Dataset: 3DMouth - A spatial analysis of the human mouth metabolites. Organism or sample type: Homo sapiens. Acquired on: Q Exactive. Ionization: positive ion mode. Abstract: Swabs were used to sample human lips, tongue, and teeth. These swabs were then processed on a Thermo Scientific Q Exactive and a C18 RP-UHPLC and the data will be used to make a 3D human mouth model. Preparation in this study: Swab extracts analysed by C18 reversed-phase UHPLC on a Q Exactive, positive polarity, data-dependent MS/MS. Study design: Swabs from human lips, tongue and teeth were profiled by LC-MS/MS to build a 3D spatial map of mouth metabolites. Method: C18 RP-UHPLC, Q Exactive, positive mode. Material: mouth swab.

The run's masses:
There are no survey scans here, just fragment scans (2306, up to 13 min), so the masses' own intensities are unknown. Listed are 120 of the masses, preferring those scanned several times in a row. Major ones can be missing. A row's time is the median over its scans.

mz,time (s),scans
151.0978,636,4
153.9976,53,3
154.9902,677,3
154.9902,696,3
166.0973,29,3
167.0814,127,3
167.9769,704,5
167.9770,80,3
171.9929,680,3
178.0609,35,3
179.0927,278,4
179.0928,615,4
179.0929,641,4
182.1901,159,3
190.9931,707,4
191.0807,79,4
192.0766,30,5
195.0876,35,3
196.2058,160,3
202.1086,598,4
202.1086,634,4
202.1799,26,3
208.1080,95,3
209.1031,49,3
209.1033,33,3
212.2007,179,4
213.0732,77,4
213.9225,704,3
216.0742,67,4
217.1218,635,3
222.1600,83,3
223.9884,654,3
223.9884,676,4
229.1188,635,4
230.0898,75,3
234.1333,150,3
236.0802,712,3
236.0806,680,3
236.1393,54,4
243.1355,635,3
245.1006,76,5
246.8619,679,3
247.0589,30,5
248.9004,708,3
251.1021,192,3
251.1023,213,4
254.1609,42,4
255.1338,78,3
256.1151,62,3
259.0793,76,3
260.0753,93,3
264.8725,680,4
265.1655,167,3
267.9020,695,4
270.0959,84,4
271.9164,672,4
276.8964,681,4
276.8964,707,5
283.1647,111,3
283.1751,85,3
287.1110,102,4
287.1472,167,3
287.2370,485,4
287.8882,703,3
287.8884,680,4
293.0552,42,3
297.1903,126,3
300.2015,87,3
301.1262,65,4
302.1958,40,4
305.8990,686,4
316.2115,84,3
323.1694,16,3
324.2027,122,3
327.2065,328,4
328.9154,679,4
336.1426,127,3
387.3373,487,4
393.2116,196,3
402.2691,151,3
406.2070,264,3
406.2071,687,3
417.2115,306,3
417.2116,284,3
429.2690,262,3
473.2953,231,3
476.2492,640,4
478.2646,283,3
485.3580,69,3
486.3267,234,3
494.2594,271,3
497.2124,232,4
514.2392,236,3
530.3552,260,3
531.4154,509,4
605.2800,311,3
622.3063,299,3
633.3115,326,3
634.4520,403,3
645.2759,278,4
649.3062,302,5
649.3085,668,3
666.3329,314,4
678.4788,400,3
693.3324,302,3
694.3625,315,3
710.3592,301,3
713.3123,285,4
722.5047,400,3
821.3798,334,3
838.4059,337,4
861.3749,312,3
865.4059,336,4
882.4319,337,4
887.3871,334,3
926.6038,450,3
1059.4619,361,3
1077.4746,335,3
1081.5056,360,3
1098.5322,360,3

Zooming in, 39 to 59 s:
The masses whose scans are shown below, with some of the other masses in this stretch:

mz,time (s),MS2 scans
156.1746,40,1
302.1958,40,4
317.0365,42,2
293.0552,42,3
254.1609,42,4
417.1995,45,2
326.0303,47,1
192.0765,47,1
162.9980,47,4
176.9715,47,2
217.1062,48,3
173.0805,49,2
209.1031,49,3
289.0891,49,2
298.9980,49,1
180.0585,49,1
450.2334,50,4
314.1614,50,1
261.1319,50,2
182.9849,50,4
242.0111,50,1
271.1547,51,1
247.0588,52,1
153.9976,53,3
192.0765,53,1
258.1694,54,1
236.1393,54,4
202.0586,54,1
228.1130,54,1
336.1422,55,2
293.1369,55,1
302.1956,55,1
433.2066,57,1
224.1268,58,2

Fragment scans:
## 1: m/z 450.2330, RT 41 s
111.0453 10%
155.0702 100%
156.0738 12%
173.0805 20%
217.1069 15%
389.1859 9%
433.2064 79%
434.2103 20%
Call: Likely 1,4,7,14,17,20-hexaoxacyclohexacosane-8,13,21,26-tetrone, O=C1CCCCC(=O)OCCOCCOC(=O)CCCCC(=O)OCCOCCO1 (C20H32O10, [M+NH4]+). Likely class: Carboxylic acids and derivatives.
Annotated peaks: 433.2064 C20H33O10+ loss of NH3; 217.1069 C10H17O5+; 173.0805 C8H13O4+
Candidates for C20H32O10 [M+NH4]+, with the chance of each: 1,4,7,14,17,20-hexaoxacyclohexacosane-8,13,21,26-tetrone, O=C1CCCCC(=O)OCCOCCOC(=O)CCCCC(=O)OCCOCCO1 (74%); not listed (26%)

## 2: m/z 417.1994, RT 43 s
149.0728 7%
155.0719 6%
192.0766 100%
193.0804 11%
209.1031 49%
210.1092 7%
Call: Ion formula probably C18H25N8O4+. This ion alone may not settle the call.
Annotated peaks: 209.1031 C9H13N4O2+; 192.0766 C9H10N3O2+

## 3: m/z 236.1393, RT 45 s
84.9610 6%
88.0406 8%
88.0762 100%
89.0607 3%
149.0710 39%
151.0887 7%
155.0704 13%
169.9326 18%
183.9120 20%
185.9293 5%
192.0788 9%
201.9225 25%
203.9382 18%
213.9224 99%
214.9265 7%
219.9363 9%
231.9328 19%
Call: Ion formula probably C12H18N3O2+. The call may need more than this one scan. Some main peaks are unassigned, so the spectrum may be mixed.

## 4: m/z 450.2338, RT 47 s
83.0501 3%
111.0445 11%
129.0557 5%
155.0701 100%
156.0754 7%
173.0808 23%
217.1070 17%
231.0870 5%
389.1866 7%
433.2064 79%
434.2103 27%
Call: Likely 1,4,7,14,17,20-hexaoxacyclohexacosane-8,13,21,26-tetrone, O=C1CCCCC(=O)OCCOCCOC(=O)CCCCC(=O)OCCOCCO1 (C20H32O10, [M+NH4]+). Likely class: Carboxylic acids and derivatives.
Annotated peaks: 433.2064 C20H33O10+ loss of NH3; 231.0870 C10H15O6+; 217.1070 C10H17O5+; 173.0808 C8H13O4+; 129.0557 C6H9O3+; 111.0445 C6H7O2+
Candidates for C20H32O10 [M+NH4]+, with the chance of each: 1,4,7,14,17,20-hexaoxacyclohexacosane-8,13,21,26-tetrone, O=C1CCCCC(=O)OCCOCCOC(=O)CCCCC(=O)OCCOCCO1 (74%); not listed (26%)

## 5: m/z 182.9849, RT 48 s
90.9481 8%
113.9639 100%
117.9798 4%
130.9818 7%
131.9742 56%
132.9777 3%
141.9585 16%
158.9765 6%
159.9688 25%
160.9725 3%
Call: Likely inorganic or metal-containing ion.

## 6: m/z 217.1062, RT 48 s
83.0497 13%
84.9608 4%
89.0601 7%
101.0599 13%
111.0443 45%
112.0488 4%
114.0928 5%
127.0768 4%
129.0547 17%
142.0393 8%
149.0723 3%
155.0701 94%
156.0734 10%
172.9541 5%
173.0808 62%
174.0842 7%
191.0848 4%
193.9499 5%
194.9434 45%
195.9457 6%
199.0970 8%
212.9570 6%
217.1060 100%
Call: [M+H]+ of C10H16O5; best candidate, uncertain: Lactone G (AA-DEG), O=C1CCCCC(=O)OCCOCCO1.
Annotated peaks: 217.1060 C10H17O5+ (precursor); 199.0970 C10H15O4+ loss of H2O; 173.0808 C8H13O4+ loss of C2H4O; 129.0547 C6H9O3+ loss of C4H8O2; 111.0443 C6H7O2+ loss of C4H10O3; 101.0599 C5H9O2+ loss of C5H8O3; 89.0601 C4H9O2+ loss of C6H8O3; 83.0497 C5H7O+ loss of C5H10O4
Candidates for C10H16O5 [M+H]+, with the chance of each: Lactone G (AA-DEG), O=C1CCCCC(=O)OCCOCCO1 (61%); not listed (39%)

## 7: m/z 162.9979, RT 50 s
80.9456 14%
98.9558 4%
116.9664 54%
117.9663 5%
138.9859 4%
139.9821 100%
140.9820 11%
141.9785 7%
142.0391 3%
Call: Likely inorganic or metal-containing ion.

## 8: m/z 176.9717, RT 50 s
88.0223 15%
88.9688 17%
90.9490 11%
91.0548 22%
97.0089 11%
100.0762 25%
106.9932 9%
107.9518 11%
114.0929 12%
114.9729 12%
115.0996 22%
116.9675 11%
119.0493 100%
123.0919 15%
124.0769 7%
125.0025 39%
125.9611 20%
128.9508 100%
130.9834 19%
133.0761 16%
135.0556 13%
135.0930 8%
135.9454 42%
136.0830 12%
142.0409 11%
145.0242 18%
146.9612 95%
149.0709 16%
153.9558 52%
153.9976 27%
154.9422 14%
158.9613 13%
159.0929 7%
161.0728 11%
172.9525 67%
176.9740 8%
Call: Likely iron adduct ion: FeC3H7NO4+.

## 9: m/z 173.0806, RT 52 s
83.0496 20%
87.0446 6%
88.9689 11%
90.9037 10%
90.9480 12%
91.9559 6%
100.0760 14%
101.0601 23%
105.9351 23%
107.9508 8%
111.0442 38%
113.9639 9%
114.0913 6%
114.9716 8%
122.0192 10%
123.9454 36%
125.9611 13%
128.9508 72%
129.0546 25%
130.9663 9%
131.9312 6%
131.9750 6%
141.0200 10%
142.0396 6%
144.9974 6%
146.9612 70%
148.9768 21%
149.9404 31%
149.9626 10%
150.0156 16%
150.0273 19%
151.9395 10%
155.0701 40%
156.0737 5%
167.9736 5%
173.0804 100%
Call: Ion formula probably C8H13O4+. Possibly formed in the source. Some main peaks are unassigned, so the spectrum may be mixed.

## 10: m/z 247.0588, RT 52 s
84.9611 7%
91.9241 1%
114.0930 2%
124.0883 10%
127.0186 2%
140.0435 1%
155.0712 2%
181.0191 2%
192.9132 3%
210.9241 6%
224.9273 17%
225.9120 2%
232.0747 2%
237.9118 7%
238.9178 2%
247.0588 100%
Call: Composition C9H12KN4O2+; not identified further. This ion alone may not settle the call.

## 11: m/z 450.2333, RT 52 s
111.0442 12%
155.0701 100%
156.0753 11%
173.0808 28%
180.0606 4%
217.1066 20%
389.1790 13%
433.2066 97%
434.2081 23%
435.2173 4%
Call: Likely 1,4,7,14,17,20-hexaoxacyclohexacosane-8,13,21,26-tetrone, O=C1CCCCC(=O)OCCOCCOC(=O)CCCCC(=O)OCCOCCO1 (C20H32O10, [M+NH4]+). Likely class: Carboxylic acids and derivatives.
Annotated peaks: 433.2066 C20H33O10+ loss of NH3; 217.1066 C10H17O5+; 173.0808 C8H13O4+; 111.0442 C6H7O2+
Candidates for C20H32O10 [M+NH4]+, with the chance of each: 1,4,7,14,17,20-hexaoxacyclohexacosane-8,13,21,26-tetrone, O=C1CCCCC(=O)OCCOCCOC(=O)CCCCC(=O)OCCOCCO1 (73%); not listed (27%)

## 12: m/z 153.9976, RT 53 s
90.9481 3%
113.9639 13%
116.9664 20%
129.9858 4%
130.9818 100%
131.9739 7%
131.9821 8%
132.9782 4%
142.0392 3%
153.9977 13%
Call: Likely inorganic or metal-containing ion.

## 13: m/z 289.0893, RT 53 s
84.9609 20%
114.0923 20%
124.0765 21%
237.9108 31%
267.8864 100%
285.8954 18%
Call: Unassigned.

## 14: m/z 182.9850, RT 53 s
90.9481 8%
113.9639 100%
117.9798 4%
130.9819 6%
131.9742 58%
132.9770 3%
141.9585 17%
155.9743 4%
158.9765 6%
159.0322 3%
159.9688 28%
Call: Likely inorganic or metal-containing ion.

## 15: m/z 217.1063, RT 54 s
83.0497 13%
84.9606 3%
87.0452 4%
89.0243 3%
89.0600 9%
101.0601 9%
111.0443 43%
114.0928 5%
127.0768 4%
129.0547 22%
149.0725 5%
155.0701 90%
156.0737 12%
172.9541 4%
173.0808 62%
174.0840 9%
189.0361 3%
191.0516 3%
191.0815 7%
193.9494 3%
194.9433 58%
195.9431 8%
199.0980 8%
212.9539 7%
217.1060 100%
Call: [M+H]+ of C10H16O5; best candidate, uncertain: Lactone G (AA-DEG), O=C1CCCCC(=O)OCCOCCO1. A better scan would help confirm this.
Annotated peaks: 217.1060 C10H17O5+ (precursor); 173.0808 C8H13O4+ loss of C2H4O; 129.0547 C6H9O3+ loss of C4H8O2; 111.0443 C6H7O2+ loss of C4H10O3; 101.0601 C5H9O2+ loss of C5H8O3; 89.0600 C4H9O2+ loss of C6H8O3; 87.0452 C4H7O2+ loss of C6H10O3; 83.0497 C5H7O+ loss of C5H10O4
Candidates for C10H16O5 [M+H]+, with the chance of each: Lactone G (AA-DEG), O=C1CCCCC(=O)OCCOCCO1 (56%); not listed (44%)

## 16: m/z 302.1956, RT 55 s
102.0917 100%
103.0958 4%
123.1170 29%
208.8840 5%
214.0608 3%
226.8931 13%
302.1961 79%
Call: Composition C15H28NO5+; not identified further. A better scan would help confirm this.
Annotated peaks: 302.1961 C15H28NO5+ (precursor); 123.1170 C9H15+ loss of C6H13NO5; 102.0917 C5H12NO+
Candidates for C15H27NO5 [M+H]+, with the chance of each: CC1(C)CC(OC(=O)CCC(=O)O)CC(C)(C)N1CCO (12%); not listed (88%)

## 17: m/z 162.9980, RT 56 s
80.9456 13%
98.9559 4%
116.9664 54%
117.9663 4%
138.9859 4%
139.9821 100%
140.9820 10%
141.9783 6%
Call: Likely inorganic or metal-containing ion.

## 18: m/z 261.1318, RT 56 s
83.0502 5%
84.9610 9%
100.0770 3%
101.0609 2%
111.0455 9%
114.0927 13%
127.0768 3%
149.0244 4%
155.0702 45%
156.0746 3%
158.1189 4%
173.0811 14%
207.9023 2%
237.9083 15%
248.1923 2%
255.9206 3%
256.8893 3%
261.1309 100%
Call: Likely magnesium adduct ion: MgC12H19N3O2+.

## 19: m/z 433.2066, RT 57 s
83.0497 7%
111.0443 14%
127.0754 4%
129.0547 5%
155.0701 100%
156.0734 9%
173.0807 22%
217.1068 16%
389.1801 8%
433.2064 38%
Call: [M+H]+ of C20H32O10; best candidate, uncertain: 1,4,7,14,17,20-hexaoxacyclohexacosane-8,13,21,26-tetrone, O=C1CCCCC(=O)OCCOCCOC(=O)CCCCC(=O)OCCOCCO1. Likely class: Carboxylic acids and derivatives.
Annotated peaks: 433.2064 C20H33O10+ (precursor); 389.1801 C18H29O9+ loss of C2H4O; 217.1068 C10H17O5+; 173.0807 C8H13O4+; 129.0547 C6H9O3+; 127.0754 C7H11O2+; 111.0443 C6H7O2+; 83.0497 C5H7O+
Candidates for C20H32O10 [M+H]+, with the chance of each: 1,4,7,14,17,20-hexaoxacyclohexacosane-8,13,21,26-tetrone, O=C1CCCCC(=O)OCCOCCOC(=O)CCCCC(=O)OCCOCCO1 (67%); not listed (33%)

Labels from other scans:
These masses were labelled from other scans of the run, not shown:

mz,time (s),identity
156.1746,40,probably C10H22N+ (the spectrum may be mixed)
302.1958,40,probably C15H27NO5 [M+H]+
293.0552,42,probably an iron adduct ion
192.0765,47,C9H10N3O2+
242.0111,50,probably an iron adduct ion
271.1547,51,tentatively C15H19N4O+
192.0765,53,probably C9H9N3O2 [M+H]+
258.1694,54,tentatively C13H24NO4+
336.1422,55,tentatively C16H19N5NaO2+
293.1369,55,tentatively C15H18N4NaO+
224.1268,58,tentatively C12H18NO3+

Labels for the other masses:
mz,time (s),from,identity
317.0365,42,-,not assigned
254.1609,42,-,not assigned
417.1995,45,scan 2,tentatively C18H25N8O4+
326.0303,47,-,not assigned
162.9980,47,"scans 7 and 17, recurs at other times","probably an inorganic or metal-containing ion (perhaps background, or a peak's tail)"
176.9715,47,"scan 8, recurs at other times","probably an iron adduct ion (perhaps background, or a peak's tail)"
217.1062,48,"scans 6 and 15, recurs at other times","tentatively Lactone G (AA-DEG), C10H16O5 [M+H]+, usually a lab contaminant (perhaps background, or a peak's tail)"
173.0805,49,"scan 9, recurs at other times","tentatively C8H13O4+ (the spectrum may be mixed) (perhaps background, or a peak's tail)"
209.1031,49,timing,probably [M+NH4]+ of the molecule that gives 192.0765 (C9H9N3O2)
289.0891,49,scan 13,not assigned
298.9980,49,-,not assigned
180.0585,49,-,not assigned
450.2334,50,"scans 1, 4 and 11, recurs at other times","likely 1,4,7,14,17,20-hexaoxacyclohexacosane-8,13,21,26-tetrone, C20H32O10 [M+NH4]+, usually a lab contaminant (perhaps background, or a peak's tail)"
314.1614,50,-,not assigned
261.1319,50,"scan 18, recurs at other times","probably a magnesium adduct ion (perhaps background, or a peak's tail)"
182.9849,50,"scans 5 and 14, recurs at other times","probably an inorganic or metal-containing ion (perhaps background, or a peak's tail)"
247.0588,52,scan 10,probably C9H12KN4O2+
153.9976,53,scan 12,probably an inorganic or metal-containing ion
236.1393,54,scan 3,tentatively C12H18N3O2+ (the spectrum may be mixed)
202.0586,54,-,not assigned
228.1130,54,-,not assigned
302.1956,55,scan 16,probably C15H28NO5+
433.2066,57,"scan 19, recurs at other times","tentatively 1,4,7,14,17,20-hexaoxacyclohexacosane-8,13,21,26-tetrone, C20H32O10 [M+H]+, usually a lab contaminant (perhaps background, or a peak's tail)"

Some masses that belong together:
- At 53 s, 2 masses probably come from one molecule, C9H9N3O2: 192.0765 [M+H]+ and 209.1031 [M+NH4]+.